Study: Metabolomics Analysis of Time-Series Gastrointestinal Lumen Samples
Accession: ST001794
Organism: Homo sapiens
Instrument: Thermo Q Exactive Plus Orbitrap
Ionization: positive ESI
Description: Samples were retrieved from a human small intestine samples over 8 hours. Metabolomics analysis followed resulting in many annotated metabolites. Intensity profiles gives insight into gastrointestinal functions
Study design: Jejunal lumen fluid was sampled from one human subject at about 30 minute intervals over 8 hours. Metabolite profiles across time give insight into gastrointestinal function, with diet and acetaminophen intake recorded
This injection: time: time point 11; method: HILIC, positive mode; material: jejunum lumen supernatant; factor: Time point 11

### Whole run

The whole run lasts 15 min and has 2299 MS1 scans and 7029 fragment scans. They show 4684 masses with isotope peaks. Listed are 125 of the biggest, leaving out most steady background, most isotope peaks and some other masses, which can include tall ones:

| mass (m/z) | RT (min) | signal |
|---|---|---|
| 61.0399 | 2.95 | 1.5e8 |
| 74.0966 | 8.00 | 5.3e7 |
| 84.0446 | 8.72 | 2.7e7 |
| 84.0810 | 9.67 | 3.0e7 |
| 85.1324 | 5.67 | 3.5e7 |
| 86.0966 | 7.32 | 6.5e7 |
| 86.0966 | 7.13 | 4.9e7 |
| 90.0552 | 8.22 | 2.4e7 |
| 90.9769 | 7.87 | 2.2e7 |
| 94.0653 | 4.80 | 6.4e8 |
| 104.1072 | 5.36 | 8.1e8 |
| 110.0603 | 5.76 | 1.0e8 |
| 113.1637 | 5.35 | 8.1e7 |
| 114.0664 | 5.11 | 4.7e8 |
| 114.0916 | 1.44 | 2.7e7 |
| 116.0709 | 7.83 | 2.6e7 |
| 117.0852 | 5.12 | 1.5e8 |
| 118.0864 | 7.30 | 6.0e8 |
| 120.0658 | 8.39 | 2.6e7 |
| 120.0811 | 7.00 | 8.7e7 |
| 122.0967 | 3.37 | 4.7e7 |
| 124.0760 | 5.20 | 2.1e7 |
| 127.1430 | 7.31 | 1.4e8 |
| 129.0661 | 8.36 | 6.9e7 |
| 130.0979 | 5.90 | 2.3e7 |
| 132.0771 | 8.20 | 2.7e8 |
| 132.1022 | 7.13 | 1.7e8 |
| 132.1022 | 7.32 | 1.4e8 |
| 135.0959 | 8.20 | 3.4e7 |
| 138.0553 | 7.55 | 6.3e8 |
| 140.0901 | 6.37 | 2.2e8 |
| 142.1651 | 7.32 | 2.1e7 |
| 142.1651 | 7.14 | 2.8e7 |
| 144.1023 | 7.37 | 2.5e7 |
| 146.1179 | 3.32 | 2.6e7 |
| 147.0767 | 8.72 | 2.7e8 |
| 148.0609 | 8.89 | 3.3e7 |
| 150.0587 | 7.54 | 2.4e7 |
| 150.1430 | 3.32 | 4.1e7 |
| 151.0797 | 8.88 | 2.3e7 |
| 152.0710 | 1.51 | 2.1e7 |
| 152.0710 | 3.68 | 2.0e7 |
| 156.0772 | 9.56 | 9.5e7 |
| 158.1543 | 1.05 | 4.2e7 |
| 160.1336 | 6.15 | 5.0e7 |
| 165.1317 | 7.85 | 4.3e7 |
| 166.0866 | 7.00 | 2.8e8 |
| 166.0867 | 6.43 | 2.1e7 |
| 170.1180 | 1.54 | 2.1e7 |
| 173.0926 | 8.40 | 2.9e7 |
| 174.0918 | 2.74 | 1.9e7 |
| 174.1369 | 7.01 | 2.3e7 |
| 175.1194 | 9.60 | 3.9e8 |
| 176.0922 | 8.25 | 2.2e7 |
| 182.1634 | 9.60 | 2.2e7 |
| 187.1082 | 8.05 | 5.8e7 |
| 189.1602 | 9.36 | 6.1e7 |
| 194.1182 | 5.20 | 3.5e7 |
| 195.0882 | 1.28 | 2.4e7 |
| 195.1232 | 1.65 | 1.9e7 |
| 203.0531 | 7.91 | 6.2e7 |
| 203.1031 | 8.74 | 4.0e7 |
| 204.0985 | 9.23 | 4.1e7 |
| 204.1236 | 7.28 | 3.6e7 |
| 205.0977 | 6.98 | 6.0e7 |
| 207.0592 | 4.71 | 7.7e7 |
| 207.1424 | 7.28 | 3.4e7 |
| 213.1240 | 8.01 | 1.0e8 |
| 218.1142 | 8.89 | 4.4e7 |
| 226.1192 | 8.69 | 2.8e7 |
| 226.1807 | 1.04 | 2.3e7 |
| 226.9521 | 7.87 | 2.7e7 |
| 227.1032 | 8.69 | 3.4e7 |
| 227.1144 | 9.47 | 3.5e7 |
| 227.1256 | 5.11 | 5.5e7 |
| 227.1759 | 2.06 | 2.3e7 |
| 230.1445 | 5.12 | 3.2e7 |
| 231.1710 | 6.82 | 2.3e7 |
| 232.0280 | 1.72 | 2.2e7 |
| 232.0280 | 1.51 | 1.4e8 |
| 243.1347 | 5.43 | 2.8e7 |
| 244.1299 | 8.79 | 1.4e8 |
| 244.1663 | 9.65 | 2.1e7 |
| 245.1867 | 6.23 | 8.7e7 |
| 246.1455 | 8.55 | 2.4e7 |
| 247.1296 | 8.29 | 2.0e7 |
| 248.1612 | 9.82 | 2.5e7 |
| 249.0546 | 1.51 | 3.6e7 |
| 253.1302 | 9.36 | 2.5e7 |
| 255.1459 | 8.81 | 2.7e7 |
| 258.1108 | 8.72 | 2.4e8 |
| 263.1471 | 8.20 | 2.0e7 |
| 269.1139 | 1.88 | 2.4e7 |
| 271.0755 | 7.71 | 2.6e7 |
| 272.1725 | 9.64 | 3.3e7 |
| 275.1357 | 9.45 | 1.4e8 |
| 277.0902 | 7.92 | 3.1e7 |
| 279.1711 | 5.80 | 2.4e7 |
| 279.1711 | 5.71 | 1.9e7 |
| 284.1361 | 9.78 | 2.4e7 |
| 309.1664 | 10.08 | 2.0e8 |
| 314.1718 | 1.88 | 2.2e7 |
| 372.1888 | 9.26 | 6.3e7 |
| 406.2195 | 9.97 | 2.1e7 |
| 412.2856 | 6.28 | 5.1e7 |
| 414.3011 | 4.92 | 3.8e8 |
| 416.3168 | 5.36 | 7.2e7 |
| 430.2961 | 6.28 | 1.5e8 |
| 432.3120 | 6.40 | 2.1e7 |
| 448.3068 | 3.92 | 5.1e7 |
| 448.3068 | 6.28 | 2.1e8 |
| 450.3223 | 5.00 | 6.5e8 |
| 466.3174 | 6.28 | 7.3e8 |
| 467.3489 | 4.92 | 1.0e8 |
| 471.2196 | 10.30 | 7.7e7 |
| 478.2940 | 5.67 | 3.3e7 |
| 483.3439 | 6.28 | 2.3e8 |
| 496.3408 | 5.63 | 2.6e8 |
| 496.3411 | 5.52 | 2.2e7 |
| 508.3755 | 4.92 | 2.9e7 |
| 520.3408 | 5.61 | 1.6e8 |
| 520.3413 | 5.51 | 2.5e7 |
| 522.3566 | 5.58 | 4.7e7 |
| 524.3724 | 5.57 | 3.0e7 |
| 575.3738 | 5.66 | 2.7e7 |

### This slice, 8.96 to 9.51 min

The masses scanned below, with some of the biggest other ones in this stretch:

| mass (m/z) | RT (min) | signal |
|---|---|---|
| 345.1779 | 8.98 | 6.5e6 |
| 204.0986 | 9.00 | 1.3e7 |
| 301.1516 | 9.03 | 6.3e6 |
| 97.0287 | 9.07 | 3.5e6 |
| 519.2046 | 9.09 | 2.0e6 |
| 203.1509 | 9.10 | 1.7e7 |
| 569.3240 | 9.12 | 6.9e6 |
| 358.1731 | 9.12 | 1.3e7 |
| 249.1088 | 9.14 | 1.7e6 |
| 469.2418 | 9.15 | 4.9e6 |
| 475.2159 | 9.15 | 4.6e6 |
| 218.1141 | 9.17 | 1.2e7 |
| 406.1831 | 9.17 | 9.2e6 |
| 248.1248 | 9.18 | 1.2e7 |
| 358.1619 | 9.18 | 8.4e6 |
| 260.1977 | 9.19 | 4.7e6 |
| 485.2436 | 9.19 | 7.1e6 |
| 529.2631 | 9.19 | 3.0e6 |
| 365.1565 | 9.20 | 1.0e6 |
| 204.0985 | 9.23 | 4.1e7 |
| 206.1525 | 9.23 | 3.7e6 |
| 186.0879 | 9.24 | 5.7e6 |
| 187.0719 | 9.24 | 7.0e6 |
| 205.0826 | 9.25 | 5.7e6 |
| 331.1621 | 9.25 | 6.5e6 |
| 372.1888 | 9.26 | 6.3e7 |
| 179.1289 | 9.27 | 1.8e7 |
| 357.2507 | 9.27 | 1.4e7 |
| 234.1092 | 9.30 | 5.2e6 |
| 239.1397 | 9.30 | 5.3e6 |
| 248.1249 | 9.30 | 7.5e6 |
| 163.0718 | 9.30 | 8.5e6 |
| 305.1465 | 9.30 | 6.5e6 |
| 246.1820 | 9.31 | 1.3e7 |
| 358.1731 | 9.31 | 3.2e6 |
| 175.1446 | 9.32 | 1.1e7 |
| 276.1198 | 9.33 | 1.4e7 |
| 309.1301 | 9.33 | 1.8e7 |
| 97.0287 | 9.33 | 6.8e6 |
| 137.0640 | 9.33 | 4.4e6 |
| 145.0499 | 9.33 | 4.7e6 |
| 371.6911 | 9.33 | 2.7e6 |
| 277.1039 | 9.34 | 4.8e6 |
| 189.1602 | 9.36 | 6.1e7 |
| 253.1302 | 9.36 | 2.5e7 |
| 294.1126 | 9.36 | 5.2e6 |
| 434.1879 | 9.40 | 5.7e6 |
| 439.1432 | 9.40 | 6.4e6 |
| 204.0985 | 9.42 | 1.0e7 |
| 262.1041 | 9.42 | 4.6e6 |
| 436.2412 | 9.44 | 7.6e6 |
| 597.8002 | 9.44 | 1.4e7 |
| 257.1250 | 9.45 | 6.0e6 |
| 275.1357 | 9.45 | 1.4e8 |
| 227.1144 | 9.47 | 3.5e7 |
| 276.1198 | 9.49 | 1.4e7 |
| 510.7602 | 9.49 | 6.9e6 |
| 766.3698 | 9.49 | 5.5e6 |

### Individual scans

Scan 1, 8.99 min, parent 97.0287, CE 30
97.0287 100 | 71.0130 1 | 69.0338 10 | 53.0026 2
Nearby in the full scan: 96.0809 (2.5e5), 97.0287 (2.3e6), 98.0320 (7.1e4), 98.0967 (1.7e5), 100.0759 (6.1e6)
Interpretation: Likely formula C5H4O2 ([M+H]+, ion C5H5O2+).
Ranked candidates for C5H4O2 [M+H]+:
- 0.14 4-Pyrone, O=c1ccocc1
- 0.05 2,5-dioxabicyclo[4.1.0]hepta-1(6),3-diene, C1=COC2=C(C2)O1
- 0.81 other
Peaks:
- m/z 53.0026 C3HO+ loss of C2H4O
- m/z 69.0338 C4H5O+ loss of CO
- m/z 71.0130 C3H3O2+ loss of C2H2
- m/z 97.0287 precursor

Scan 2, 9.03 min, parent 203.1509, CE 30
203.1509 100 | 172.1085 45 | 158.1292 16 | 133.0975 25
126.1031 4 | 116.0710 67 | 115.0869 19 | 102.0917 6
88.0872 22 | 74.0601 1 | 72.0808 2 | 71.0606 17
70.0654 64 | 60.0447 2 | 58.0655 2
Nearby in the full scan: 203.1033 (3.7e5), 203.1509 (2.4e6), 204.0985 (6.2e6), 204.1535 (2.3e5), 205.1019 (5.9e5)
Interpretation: [M+H]+ of C8H18N4O2; best candidate, uncertain: Symmetric dimethylarginine, CN=C(NC)NCCCC(N)C(=O)O.
Ranked candidates for C8H18N4O2 [M+H]+:
- 0.51 Symmetric dimethylarginine, CN=C(NC)NCCCC(N)C(=O)O
- 0.12 N,N-dimethylarginine, [H]N=C(NCCCC(N)C(=O)O)N(C)C
- 0.37 other
Peaks:
- m/z 70.0654 C4H8N+ loss of C4H11N3O2
- m/z 71.0606 C3H7N2+ loss of C5H12N2O2
- m/z 88.0872 C3H10N3+ loss of C5H9NO2
- m/z 102.0917 C5H12NO+ loss of C3H7N3O
- m/z 115.0869 C5H11N2O+ loss of C3H8N2O
- m/z 116.0710 C5H10NO2+ loss of C3H9N3
- m/z 126.1031 C6H12N3+ loss of C2H7NO2
- m/z 133.0975 C5H13N2O2+ loss of C3H6N2
- m/z 158.1292 C7H16N3O+ loss of CH3NO
- m/z 172.1085 C7H14N3O2+ loss of CH5N
- m/z 203.1509 precursor

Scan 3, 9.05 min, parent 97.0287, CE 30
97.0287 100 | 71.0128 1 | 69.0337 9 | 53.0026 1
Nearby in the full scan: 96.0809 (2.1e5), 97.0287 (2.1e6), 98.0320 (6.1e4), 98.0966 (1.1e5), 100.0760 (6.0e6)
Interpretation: Likely formula C5H4O2 ([M+H]+, ion C5H5O2+).
Ranked candidates for C5H4O2 [M+H]+:
- 0.14 4-Pyrone, O=c1ccocc1
- 0.05 2,5-dioxabicyclo[4.1.0]hepta-1(6),3-diene, C1=COC2=C(C2)O1
- 0.81 other
Peaks:
- m/z 53.0026 C3HO+ loss of C2H4O
- m/z 69.0337 C4H5O+ loss of CO
- m/z 71.0128 C3H3O2+ loss of C2H2
- m/z 97.0287 precursor

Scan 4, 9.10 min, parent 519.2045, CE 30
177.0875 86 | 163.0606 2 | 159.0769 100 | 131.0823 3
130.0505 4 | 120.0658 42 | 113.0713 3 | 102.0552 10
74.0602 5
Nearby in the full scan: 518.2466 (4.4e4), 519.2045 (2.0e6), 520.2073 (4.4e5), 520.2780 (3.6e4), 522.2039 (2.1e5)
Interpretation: Formula candidates: C18H35N2O15+ 0.63. If C18H35N2O15+: assigned ions: 177.0875 C6H13N2O4+, 159.0769 C6H11N2O3+, 120.0658 C4H10NO3+, 102.0552 C4H8NO2+, 74.0602 C3H8NO+. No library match.

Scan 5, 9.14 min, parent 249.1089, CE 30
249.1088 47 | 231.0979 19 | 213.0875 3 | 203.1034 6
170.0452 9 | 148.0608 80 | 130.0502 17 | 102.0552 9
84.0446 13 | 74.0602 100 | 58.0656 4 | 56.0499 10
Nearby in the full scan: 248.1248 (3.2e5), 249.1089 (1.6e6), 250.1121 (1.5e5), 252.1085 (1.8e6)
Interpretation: [M+H]+ of C9H16N2O6; a weak lead is Thr-Glu, CC(O)C(N)C(=O)NC(CCC(=O)O)C(=O)O or something close to it. Class: Carboxylic acids and derivatives.
Peaks:
- m/z 56.0499 C3H6N+ loss of C6H11NO6
- m/z 58.0656 C3H8N+ loss of C6H9NO6
- m/z 74.0602 C3H8NO+ loss of C6H9NO5
- m/z 84.0446 C4H6NO+ loss of C5H11NO5
- m/z 102.0552 C4H8NO2+ loss of C5H9NO4
- m/z 130.0502 C5H8NO3+ loss of C4H9NO3
- m/z 148.0608 C5H10NO4+ loss of C4H7NO2
- m/z 170.0452 C7H8NO4+
- m/z 203.1034 C8H15N2O4+ loss of CH2O2
- m/z 231.0979 C9H15N2O5+ loss of H2O
- m/z 249.1088 precursor

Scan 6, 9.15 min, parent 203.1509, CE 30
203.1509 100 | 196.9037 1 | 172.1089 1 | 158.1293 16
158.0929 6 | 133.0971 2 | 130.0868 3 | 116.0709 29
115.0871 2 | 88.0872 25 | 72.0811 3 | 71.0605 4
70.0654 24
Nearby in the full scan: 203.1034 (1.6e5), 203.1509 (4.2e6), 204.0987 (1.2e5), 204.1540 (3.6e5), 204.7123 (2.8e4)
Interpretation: [M+H]+ of C8H18N4O2; best candidate, uncertain: Symmetric dimethylarginine, CN=C(NC)NCCCC(N)C(=O)O. Class: Carboxylic acids and derivatives.
Ranked candidates for C8H18N4O2 [M+H]+:
- 0.53 Symmetric dimethylarginine, CN=C(NC)NCCCC(N)C(=O)O
- 0.12 N,N-dimethylarginine, [H]N=C(NCCCC(N)C(=O)O)N(C)C
- 0.35 other
Peaks:
- m/z 70.0654 C4H8N+ loss of C4H11N3O2
- m/z 71.0605 C3H7N2+ loss of C5H12N2O2
- m/z 72.0811 C4H10N+ loss of C4H9N3O2
- m/z 88.0872 C3H10N3+ loss of C5H9NO2
- m/z 115.0871 C5H11N2O+ loss of C3H8N2O
- m/z 116.0709 C5H10NO2+ loss of C3H9N3
- m/z 130.0868 C6H12NO2+ loss of C2H7N3
- m/z 133.0971 C5H13N2O2+ loss of C3H6N2
- m/z 158.0929 C6H12N3O2+ loss of C2H7N
- m/z 158.1293 C7H16N3O+ loss of CH3NO
- m/z 203.1509 precursor

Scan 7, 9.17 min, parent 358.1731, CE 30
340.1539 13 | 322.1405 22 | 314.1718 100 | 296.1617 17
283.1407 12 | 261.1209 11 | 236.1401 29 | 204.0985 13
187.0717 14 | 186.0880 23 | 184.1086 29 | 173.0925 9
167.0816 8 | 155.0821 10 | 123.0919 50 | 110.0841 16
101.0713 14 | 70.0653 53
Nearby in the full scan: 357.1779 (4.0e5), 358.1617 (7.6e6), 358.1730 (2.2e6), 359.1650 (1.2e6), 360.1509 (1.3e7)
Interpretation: Likely formula C14H23N5O6 ([M+H]+, ion C14H24N5O6+). The spectrum may be mixed.
Ranked candidates for C14H23N5O6 [M+H]+:
- 0.13 NC(=O)CCC(NC(=O)CNC(=O)C1CCCN1)C(=O)NCC(=O)O (in silico)
- 0.87 other
Peaks:
- m/z 70.0653 C4H8N+
- m/z 101.0713 C4H9N2O+
- m/z 123.0919 C7H11N2+
- m/z 155.0821 C7H11N2O2+
- m/z 167.0816 C8H11N2O2+ loss of C6H13N3O4
- m/z 173.0925 C7H13N2O3+ loss of C7H11N3O3
- m/z 184.1086 C8H14N3O2+ loss of C6H10N2O4
- m/z 186.0880 C7H12N3O3+ loss of C7H12N2O3
- m/z 187.0717 C7H11N2O4+ loss of C7H13N3O2
- m/z 204.0985 C7H14N3O4+ loss of C7H10N2O2
- m/z 236.1401 C12H18N3O2+ loss of C2H6N2O4
- m/z 261.1209 C9H17N4O5+ loss of C5H7NO
- m/z 283.1407 C12H19N4O4+ loss of C2H5NO2

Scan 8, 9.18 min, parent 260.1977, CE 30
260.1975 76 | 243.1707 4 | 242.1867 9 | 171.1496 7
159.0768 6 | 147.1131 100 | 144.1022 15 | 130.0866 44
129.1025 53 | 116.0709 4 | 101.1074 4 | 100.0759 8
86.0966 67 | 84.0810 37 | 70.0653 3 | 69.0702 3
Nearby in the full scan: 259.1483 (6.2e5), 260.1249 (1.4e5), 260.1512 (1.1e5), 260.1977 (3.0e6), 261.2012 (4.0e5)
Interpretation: Likely formula C12H25N3O3 ([M+H]+, ion C12H26N3O3+). Class: Carboxylic acids and derivatives.
Ranked candidates for C12H25N3O3 [M+H]+:
- 0.20 isoleucyl-lysine, CCC(C)C(N)C(=O)NC(CCCCN)C(=O)O
- 0.12 leucyllysine, CC(C)CC(N)C(=O)NC(CCCCN)C(=O)O
- 0.68 other
Peaks:
- m/z 84.0810 C5H10N+ loss of C7H16N2O3
- m/z 86.0966 C5H12N+ loss of C7H14N2O3
- m/z 100.0759 C5H10NO+ loss of C7H16N2O2
- m/z 116.0709 C5H10NO2+ loss of C7H16N2O
- m/z 129.1025 C6H13N2O+ loss of C6H13NO2
- m/z 130.0866 C6H12NO2+ loss of C6H14N2O
- m/z 144.1022 C7H14NO2+ loss of C5H12N2O
- m/z 147.1131 C6H15N2O2+ loss of C6H11NO
- m/z 159.0768 C6H11N2O3+ loss of C6H15N
- m/z 171.1496 C9H19N2O+ loss of C3H7NO2
- m/z 242.1867 C12H24N3O2+ loss of H2O
- m/z 260.1975 precursor

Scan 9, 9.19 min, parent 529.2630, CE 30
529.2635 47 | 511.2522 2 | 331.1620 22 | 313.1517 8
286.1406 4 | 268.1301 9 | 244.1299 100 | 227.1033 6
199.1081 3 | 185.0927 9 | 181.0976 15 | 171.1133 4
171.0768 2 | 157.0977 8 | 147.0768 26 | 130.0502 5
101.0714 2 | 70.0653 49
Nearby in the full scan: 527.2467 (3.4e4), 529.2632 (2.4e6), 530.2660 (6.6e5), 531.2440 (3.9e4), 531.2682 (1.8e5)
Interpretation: Small ions: 157.0977 C7H13N2O2+, 147.0768 C5H11N2O3+, 130.0502 C5H8NO3+, 70.0653 C4H8N+. Formula candidates: C22H37N6O9+ 0.18. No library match.

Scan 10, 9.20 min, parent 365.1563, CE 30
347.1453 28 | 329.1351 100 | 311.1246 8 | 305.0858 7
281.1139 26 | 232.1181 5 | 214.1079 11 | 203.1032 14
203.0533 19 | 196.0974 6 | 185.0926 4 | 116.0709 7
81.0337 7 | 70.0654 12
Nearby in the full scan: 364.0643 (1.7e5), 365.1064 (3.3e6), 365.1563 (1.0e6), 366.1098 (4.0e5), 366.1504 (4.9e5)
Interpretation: Best ion formula, uncertain: C14H25N2O9+. The spectrum may be mixed.
Peaks:
- m/z 70.0654 C4H8N+
- m/z 81.0337 C5H5O+
- m/z 116.0709 C5H10NO2+
- m/z 185.0926 C8H13N2O3+ loss of C6H12O6
- m/z 196.0974 C10H14NO3+ loss of C4H11NO6
- m/z 203.1032 C8H15N2O4+ loss of C6H10O5
- m/z 214.1079 C10H16NO4+ loss of C4H9NO5
- m/z 232.1181 C10H18NO5+ loss of C4H7NO4
- m/z 281.1139 C13H17N2O5+
- m/z 311.1246 C14H19N2O6+ loss of 3 H2O
- m/z 329.1351 C14H21N2O7+ loss of 2 H2O
- m/z 347.1453 C14H23N2O8+ loss of H2O

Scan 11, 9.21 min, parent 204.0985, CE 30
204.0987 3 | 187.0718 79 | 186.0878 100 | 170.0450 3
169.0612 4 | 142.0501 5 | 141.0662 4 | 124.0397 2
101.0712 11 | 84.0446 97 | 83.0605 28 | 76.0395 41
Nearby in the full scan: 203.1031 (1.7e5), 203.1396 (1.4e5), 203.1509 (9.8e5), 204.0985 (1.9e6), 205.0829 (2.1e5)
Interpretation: [M+H]+ of C7H13N3O4; a weak lead is NC(=O)CCC(N)C(=O)NCC(=O)O or something close to it. Class: Carboxylic acids and derivatives.
Peaks:
- m/z 76.0395 C2H6NO2+ loss of C5H8N2O2
- m/z 83.0605 C4H7N2+ loss of C3H7NO4
- m/z 84.0446 C4H6NO+ loss of C3H8N2O3
- m/z 101.0712 C4H9N2O+ loss of C3H5NO3
- m/z 141.0662 C6H9N2O2+ loss of CH5NO2
- m/z 142.0501 C6H8NO3+ loss of CH6N2O
- m/z 169.0612 C7H9N2O3+ loss of H2O + NH3
- m/z 186.0878 C7H12N3O3+ loss of H2O
- m/z 187.0718 C7H11N2O4+ loss of NH3
- m/z 204.0987 precursor

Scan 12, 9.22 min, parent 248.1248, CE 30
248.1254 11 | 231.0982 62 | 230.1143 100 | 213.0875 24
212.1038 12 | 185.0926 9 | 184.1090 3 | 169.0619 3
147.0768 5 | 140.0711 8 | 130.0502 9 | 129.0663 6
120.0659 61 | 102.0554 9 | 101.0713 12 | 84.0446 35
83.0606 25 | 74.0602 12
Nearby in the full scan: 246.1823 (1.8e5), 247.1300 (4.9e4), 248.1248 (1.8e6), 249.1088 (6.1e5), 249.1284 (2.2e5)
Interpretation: [M+H]+ of C9H17N3O5; a weak lead is Glutaminyl-threonine, CC(O)C(NC(=O)C(N)CCC(N)=O)C(=O)O or something close to it.
Peaks:
- m/z 74.0602 C3H8NO+ loss of C6H10N2O4
- m/z 83.0606 C4H7N2+ loss of C5H11NO5
- m/z 84.0446 C4H6NO+ loss of C5H12N2O4
- m/z 101.0713 C4H9N2O+ loss of C5H9NO4
- m/z 102.0554 C4H8NO2+ loss of C5H10N2O3
- m/z 120.0659 C4H10NO3+ loss of C5H8N2O2
- m/z 129.0663 C5H9N2O2+ loss of C4H9NO3
- m/z 130.0502 C5H8NO3+ loss of C4H10N2O2
- m/z 140.0711 C7H10NO2+ loss of C2H8N2O3
- m/z 147.0768 C5H11N2O3+ loss of C4H7NO2
- m/z 185.0926 C8H13N2O3+ loss of CH5NO2
- m/z 212.1038 C9H14N3O3+ loss of 2 H2O
- m/z 213.0875 C9H13N2O4+ loss of H2O + NH3
- m/z 230.1143 C9H16N3O4+ loss of H2O
- m/z 231.0982 C9H15N2O5+ loss of NH3
- m/z 248.1254 precursor

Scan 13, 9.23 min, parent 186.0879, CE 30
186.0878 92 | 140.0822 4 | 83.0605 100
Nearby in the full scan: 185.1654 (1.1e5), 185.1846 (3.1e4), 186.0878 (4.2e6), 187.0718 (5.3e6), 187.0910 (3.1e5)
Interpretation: Elutes with scan 11, and the two masses fit one molecule, C7H13N3O4, as [M+H]+ there and [M+H-H2O]+ here. That would make the ion C7H12N3O3+.
Peaks:
- m/z 83.0605 C4H7N2+ loss of C3H5NO3
- m/z 186.0878 precursor

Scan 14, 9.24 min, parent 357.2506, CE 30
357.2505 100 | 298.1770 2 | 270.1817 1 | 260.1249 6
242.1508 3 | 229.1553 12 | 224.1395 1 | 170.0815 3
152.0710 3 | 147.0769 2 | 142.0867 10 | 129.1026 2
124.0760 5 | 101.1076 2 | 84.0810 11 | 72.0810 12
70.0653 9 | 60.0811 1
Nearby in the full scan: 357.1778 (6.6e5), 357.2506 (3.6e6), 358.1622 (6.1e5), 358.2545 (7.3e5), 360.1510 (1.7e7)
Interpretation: Likely formula C17H32N4O4 ([M+H]+, ion C17H33N4O4+). The call may need more than this one scan.
Peaks:
- m/z 60.0811 C3H10N+
- m/z 70.0653 C4H8N+
- m/z 72.0810 C4H10N+
- m/z 84.0810 C5H10N+
- m/z 101.1076 C5H13N2+
- m/z 124.0760 C7H10NO+
- m/z 129.1026 C6H13N2O+
- m/z 142.0867 C7H12NO2+
- m/z 147.0769 C5H11N2O3+
- m/z 152.0710 C8H10NO2+
- m/z 170.0815 C8H12NO3+ loss of C9H21N3O
- m/z 224.1395 C11H18N3O2+ loss of C6H15NO2
- m/z 229.1553 C11H21N2O3+ loss of C6H12N2O
- m/z 242.1508 C11H20N3O3+ loss of C6H13NO
- m/z 270.1817 C13H24N3O3+ loss of C4H9NO
- m/z 298.1770 C14H24N3O4+ loss of C3H9N
- m/z 357.2505 precursor

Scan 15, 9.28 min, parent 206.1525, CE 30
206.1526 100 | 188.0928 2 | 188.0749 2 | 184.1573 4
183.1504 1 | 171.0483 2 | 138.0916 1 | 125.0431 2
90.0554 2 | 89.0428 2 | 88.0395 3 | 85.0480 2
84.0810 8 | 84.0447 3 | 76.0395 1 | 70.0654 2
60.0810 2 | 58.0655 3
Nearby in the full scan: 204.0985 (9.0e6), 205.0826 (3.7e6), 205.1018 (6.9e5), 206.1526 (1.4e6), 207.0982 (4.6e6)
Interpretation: Reads as multiply charged ion. Another ion of the same compound would help confirm this.

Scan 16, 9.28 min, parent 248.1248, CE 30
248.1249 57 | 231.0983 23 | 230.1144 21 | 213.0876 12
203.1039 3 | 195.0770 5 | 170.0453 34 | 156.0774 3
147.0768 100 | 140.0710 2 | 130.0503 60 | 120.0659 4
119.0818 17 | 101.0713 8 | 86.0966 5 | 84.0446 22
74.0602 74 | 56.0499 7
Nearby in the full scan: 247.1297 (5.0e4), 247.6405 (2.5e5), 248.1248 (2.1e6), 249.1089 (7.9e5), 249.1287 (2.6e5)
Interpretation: [M+H]+ of C9H17N3O5; a weak lead is H-thr-gln-oh, CC(O)C(N)C(=O)NC(CCC(N)=O)C(=O)O or something close to it. Class: Carboxylic acids and derivatives.
Peaks:
- m/z 56.0499 C3H6N+ loss of C6H12N2O5
- m/z 74.0602 C3H8NO+ loss of C6H10N2O4
- m/z 84.0446 C4H6NO+ loss of C5H12N2O4
- m/z 86.0966 C5H12N+ loss of C4H6N2O5
- m/z 101.0713 C4H9N2O+ loss of C5H9NO4
- m/z 119.0818 C4H11N2O2+ loss of C5H7NO3
- m/z 130.0503 C5H8NO3+ loss of C4H10N2O2
- m/z 147.0768 C5H11N2O3+ loss of C4H7NO2
- m/z 170.0453 C7H8NO4+
- m/z 195.0770 C9H11N2O3+ loss of 2 H2O + NH3
- m/z 213.0876 C9H13N2O4+ loss of H2O + NH3
- m/z 230.1144 C9H16N3O4+ loss of H2O
- m/z 231.0983 C9H15N2O5+ loss of NH3
- m/z 248.1249 precursor

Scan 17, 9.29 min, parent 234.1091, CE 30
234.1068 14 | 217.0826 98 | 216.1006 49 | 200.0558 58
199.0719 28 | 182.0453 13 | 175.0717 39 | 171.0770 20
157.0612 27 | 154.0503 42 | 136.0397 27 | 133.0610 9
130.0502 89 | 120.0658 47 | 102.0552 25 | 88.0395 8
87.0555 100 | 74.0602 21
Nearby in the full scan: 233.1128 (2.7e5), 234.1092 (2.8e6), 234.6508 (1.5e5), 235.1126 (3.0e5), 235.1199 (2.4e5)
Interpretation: [M+H]+ of C8H15N3O5; a weak lead is Asn-Thr, CC(O)C(NC(=O)C(N)CC(N)=O)C(=O)O or something close to it. Class: Carboxylic acids and derivatives.
Peaks:
- m/z 74.0602 C3H8NO+ loss of C5H8N2O4
- m/z 87.0555 C3H7N2O+ loss of C5H9NO4
- m/z 88.0395 C3H6NO2+ loss of C5H10N2O3
- m/z 102.0552 C4H8NO2+ loss of C4H8N2O3
- m/z 120.0658 C4H10NO3+ loss of C4H6N2O2
- m/z 130.0502 C5H8NO3+ loss of C3H8N2O2
- m/z 133.0610 C4H9N2O3+ loss of C4H7NO2
- m/z 136.0397 C7H6NO2+
- m/z 154.0503 C7H8NO3+
- m/z 157.0612 C6H9N2O3+ loss of C2H7NO2
- m/z 171.0770 C7H11N2O3+ loss of CH5NO2
- m/z 175.0717 C6H11N2O4+ loss of C2H5NO
- m/z 199.0719 C8H11N2O4+ loss of H2O + NH3
- m/z 217.0826 C8H13N2O5+ loss of NH3
- m/z 234.1068 precursor

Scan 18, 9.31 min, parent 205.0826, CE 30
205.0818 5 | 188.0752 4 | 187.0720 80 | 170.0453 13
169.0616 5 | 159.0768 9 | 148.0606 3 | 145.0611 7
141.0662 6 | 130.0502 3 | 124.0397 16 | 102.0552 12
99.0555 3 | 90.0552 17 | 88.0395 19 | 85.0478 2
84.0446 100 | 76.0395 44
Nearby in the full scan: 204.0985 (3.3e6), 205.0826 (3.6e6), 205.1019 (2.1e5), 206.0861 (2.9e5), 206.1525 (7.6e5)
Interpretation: [M+H]+ of C7H12N2O5; a weak lead is NC(CCC(=O)O)C(=O)NCC(=O)O or something close to it. Class: Carboxylic acids and derivatives.
Peaks:
- m/z 76.0395 C2H6NO2+ loss of C5H7NO3
- m/z 84.0446 C4H6NO+ loss of C3H7NO4
- m/z 88.0395 C3H6NO2+ loss of C4H7NO3
- m/z 90.0552 C3H8NO2+ loss of C4H5NO3
- m/z 102.0552 C4H8NO2+ loss of C3H5NO3
- m/z 124.0397 C6H6NO2+
- m/z 141.0662 C6H9N2O2+ loss of CH2O2 + H2O
- m/z 145.0611 C5H9N2O3+ loss of C2H4O2
- m/z 159.0768 C6H11N2O3+ loss of CH2O2
- m/z 169.0616 C7H9N2O3+ loss of 2 H2O
- m/z 170.0453 C7H8NO4+ loss of H2O + NH3
- m/z 187.0720 C7H11N2O4+ loss of H2O
- m/z 205.0818 precursor

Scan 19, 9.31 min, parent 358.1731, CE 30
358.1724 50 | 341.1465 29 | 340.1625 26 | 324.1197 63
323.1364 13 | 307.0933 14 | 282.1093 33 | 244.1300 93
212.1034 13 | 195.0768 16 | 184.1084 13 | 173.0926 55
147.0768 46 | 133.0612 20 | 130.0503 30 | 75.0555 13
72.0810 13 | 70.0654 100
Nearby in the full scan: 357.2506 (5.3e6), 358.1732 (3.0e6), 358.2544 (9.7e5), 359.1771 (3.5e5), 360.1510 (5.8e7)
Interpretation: Best ion formula, uncertain: C14H24N5O6+.
Ranked candidates for C14H23N5O6 [M+H]+:
- 0.06 NCC(=O)NCC(=O)N1CCCC1C(=O)NC(CCC(N)=O)C(=O)O (in silico)
- 0.04 Asn-Pro-Gln, NC(=O)CCC(NC(=O)C1CCCN1C(=O)C(N)CC(N)=O)C(=O)O
- 0.04 Pro-Asn-Gln, NC(=O)CCC(NC(=O)C(CC(N)=O)NC(=O)C1CCCN1)C(=O)O
- 0.86 other
Peaks:
- m/z 70.0654 C4H8N+
- m/z 72.0810 C4H10N+
- m/z 75.0555 C2H7N2O+
- m/z 130.0503 C5H8NO3+
- m/z 133.0612 C4H9N2O3+
- m/z 147.0768 C5H11N2O3+
- m/z 173.0926 C7H13N2O3+ loss of C7H11N3O3
- m/z 184.1084 C8H14N3O2+ loss of C6H10N2O4
- m/z 195.0768 C9H11N2O3+ loss of C5H13N3O3
- m/z 212.1034 C9H14N3O3+ loss of C5H10N2O3
- m/z 244.1300 C10H18N3O4+ loss of C4H6N2O2
- m/z 282.1093 C12H16N3O5+ loss of C2H8N2O
- m/z 323.1364 C14H19N4O5+ loss of H2O + NH3
- m/z 340.1625 C14H22N5O5+ loss of H2O
- m/z 341.1465 C14H21N4O6+ loss of NH3
- m/z 358.1724 precursor

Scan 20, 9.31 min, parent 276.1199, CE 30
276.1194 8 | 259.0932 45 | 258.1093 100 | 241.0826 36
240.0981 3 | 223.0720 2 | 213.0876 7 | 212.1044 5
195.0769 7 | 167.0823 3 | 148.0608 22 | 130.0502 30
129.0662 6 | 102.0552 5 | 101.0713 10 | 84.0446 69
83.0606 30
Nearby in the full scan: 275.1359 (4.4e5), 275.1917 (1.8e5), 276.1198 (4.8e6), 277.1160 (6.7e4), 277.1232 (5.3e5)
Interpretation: [M+H]+ of C10H17N3O6; a weak lead is Gln-Glu, NC(=O)CCC(N)C(=O)NC(CCC(=O)O)C(=O)O or something close to it.
Peaks:
- m/z 83.0606 C4H7N2+ loss of C6H11NO6
- m/z 84.0446 C4H6NO+ loss of C6H12N2O5
- m/z 101.0713 C4H9N2O+ loss of C6H9NO5
- m/z 102.0552 C4H8NO2+ loss of C6H10N2O4
- m/z 129.0662 C5H9N2O2+ loss of C5H9NO4
- m/z 130.0502 C5H8NO3+ loss of C5H10N2O3
- m/z 148.0608 C5H10NO4+ loss of C5H8N2O2
- m/z 195.0769 C9H11N2O3+
- m/z 212.1044 C9H14N3O3+ loss of CH2O2 + H2O
- m/z 213.0876 C9H13N2O4+ loss of CH5NO2
- m/z 241.0826 C10H13N2O5+ loss of H2O + NH3
- m/z 258.1093 C10H16N3O5+ loss of H2O
- m/z 259.0932 C10H15N2O6+ loss of NH3
- m/z 276.1194 precursor

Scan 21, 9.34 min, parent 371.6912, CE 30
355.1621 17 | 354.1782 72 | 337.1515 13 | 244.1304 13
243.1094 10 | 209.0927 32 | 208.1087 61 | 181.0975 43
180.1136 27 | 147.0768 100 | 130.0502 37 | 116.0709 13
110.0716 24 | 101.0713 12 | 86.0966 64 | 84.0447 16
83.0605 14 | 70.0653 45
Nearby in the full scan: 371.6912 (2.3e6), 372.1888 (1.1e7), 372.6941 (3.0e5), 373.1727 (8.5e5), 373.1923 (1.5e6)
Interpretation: Small ions: 147.0768 C5H11N2O3+, 130.0502 C5H8NO3+, 116.0709 C5H10NO2+, 110.0716 C5H8N3+, 101.0713 C4H9N2O+, 86.0966 C5H12N+, 84.0447 C4H6NO+, 83.0605 C4H7N2+, 70.0653 C4H8N+. Formula: undetermined. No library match. The spectrum may be mixed.

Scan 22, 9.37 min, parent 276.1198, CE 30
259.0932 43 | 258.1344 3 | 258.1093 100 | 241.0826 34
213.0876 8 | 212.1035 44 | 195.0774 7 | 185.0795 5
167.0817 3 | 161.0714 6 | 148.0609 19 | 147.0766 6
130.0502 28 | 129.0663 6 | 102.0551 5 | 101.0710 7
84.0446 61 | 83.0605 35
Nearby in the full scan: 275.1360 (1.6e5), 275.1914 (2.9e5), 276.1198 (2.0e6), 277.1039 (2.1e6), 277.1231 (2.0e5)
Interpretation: [M+H]+ of C10H17N3O6; a weak lead is Gln-Glu, NC(=O)CCC(N)C(=O)NC(CCC(=O)O)C(=O)O or something close to it.
Peaks:
- m/z 83.0605 C4H7N2+ loss of C6H11NO6
- m/z 84.0446 C4H6NO+ loss of C6H12N2O5
- m/z 101.0710 C4H9N2O+ loss of C6H9NO5
- m/z 102.0551 C4H8NO2+ loss of C6H10N2O4
- m/z 129.0663 C5H9N2O2+ loss of C5H9NO4
- m/z 130.0502 C5H8NO3+ loss of C5H10N2O3
- m/z 147.0766 C5H11N2O3+ loss of C5H7NO3
- m/z 148.0609 C5H10NO4+ loss of C5H8N2O2
- m/z 161.0714 C9H9N2O+
- m/z 195.0774 C9H11N2O3+
- m/z 212.1035 C9H14N3O3+ loss of CH2O2 + H2O
- m/z 213.0876 C9H13N2O4+ loss of CH5NO2
- m/z 241.0826 C10H13N2O5+ loss of H2O + NH3
- m/z 258.1093 C10H16N3O5+ loss of H2O
- m/z 259.0932 C10H15N2O6+ loss of NH3

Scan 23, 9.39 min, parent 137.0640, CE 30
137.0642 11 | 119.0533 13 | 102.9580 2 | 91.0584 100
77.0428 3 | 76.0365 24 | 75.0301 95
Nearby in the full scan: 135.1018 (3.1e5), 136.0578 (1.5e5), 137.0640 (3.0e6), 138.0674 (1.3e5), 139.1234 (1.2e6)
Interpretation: Mass differences fit H2O to 119.0533, CH2O2 to 91.0584. Formula: undetermined. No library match.

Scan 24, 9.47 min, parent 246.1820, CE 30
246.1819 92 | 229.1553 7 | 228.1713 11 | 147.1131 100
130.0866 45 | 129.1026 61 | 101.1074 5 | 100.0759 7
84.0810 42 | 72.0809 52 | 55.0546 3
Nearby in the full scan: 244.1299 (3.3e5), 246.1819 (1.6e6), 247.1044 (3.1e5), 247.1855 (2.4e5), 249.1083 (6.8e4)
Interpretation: [M+H]+ of C11H23N3O3; a weak lead is Valyllysine, CC(C)C(N)C(=O)NC(CCCCN)C(=O)O or something close to it.
Peaks:
- m/z 72.0809 C4H10N+ loss of C7H14N2O3
- m/z 84.0810 C5H10N+ loss of C6H14N2O3
- m/z 100.0759 C5H10NO+ loss of C6H14N2O2
- m/z 101.1074 C5H13N2+ loss of C6H11NO3
- m/z 129.1026 C6H13N2O+ loss of C5H11NO2
- m/z 130.0866 C6H12NO2+ loss of C5H12N2O
- m/z 147.1131 C6H15N2O2+ loss of C5H9NO
- m/z 228.1713 C11H22N3O2+ loss of H2O
- m/z 229.1553 C11H21N2O3+ loss of NH3
- m/z 246.1819 precursor

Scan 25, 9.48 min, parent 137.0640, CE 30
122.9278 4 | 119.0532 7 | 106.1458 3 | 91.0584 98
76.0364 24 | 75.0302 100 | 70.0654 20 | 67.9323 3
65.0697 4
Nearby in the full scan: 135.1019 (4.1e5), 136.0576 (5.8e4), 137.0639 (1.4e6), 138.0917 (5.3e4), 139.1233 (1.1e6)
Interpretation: Mass differences fit CH2O2 to 91.0584. Formula: undetermined. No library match.

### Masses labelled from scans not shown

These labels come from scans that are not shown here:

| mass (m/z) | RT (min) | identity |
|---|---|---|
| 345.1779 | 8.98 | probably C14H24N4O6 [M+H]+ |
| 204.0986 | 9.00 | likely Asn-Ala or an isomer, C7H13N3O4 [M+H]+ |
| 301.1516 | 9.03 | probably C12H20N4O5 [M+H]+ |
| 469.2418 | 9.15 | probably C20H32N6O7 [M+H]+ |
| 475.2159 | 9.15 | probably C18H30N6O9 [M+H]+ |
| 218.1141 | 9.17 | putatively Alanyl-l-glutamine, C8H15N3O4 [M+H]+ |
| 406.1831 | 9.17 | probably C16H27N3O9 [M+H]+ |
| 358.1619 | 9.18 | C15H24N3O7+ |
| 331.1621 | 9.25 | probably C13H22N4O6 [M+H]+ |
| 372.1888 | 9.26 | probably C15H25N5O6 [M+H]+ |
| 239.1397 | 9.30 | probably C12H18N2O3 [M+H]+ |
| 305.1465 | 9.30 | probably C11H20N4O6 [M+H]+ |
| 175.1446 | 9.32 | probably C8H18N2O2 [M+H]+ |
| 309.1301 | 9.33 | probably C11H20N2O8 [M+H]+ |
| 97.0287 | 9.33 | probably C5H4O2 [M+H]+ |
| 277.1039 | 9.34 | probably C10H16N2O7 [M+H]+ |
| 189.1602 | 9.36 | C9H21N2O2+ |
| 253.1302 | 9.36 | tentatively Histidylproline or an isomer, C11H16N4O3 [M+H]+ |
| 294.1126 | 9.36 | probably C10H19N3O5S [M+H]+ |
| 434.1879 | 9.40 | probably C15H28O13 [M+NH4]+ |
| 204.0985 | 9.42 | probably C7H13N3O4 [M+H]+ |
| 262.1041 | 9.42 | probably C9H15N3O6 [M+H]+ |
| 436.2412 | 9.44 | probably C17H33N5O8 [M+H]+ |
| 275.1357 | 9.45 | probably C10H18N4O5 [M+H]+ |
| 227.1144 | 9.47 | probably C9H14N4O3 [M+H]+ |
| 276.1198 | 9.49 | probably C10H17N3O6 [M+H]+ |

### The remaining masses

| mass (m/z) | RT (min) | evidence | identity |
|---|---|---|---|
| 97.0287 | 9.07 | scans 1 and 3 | probably C5H4O2 [M+H]+ |
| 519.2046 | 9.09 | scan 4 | unlabelled |
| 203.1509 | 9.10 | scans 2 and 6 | tentatively Symmetric dimethylarginine, C8H18N4O2 [M+H]+ |
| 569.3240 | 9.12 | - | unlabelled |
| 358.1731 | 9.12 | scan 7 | probably C14H23N5O6 [M+H]+ (the spectrum may be mixed) |
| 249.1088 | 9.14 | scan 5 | tentatively Thr-Glu or an isomer, C9H16N2O6 [M+H]+ |
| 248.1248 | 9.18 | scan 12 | tentatively Glutaminyl-threonine or an isomer, C9H17N3O5 [M+H]+ |
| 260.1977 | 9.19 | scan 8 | probably C12H25N3O3 [M+H]+ |
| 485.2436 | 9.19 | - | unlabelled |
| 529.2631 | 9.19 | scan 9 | unlabelled |
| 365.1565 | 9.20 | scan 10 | tentatively C14H25N2O9+ (the spectrum may be mixed) |
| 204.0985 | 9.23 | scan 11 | tentatively NC(=O)CCC(N)C(=O)NCC(=O)O or an isomer, C7H13N3O4 [M+H]+ |
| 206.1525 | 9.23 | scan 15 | probably a multiply charged ion |
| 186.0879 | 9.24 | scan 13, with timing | probably [M+H-H2O]+ of the molecule that gives 204.0985 (tentatively NC(=O)CCC(N)C(=O)NCC(=O)O or an isomer) |
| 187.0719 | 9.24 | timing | probably [M+H-NH3]+ of the molecule that gives 204.0985 (tentatively NC(=O)CCC(N)C(=O)NCC(=O)O or an isomer) |
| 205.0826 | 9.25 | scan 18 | tentatively NC(CCC(=O)O)C(=O)NCC(=O)O or an isomer, C7H12N2O5 [M+H]+ |
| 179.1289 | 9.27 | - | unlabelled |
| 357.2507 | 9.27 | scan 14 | probably C17H32N4O4 [M+H]+ |
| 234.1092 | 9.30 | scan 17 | tentatively Asn-Thr or an isomer, C8H15N3O5 [M+H]+ |
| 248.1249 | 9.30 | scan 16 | tentatively H-thr-gln-oh or an isomer, C9H17N3O5 [M+H]+ |
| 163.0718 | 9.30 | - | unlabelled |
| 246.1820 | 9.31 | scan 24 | tentatively Valyllysine or an isomer, C11H23N3O3 [M+H]+ |
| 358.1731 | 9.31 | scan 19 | tentatively C14H24N5O6+ |
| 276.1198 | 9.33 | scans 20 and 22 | tentatively Gln-Glu or an isomer, C10H17N3O6 [M+H]+ |
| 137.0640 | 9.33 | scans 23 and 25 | unlabelled |
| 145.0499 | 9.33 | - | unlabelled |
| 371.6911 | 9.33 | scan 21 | unlabelled |
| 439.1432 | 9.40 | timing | probably [M+Na]+ of the molecule that gives 434.1879 (C15H28O13) |
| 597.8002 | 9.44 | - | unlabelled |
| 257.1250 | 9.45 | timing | probably [M+H-H2O]+ of the molecule that gives 275.1357 (C10H18N4O5) |
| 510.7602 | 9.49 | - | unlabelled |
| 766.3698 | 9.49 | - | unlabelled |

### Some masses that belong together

- At 9.23 min, 3 masses probably come from one molecule, tentatively NC(=O)CCC(N)C(=O)NCC(=O)O or an isomer (C7H13N3O4): 204.0985 [M+H]+, 186.0879 [M+H-H2O]+ and 187.0719 [M+H-NH3]+.
- At 9.40 min, 2 masses probably come from one molecule, C15H28O13: 434.1879 [M+NH4]+ and 439.1432 [M+Na]+.
- At 9.45 min, 2 masses probably come from one molecule, C10H18N4O5: 275.1357 [M+H]+ and 257.1250 [M+H-H2O]+.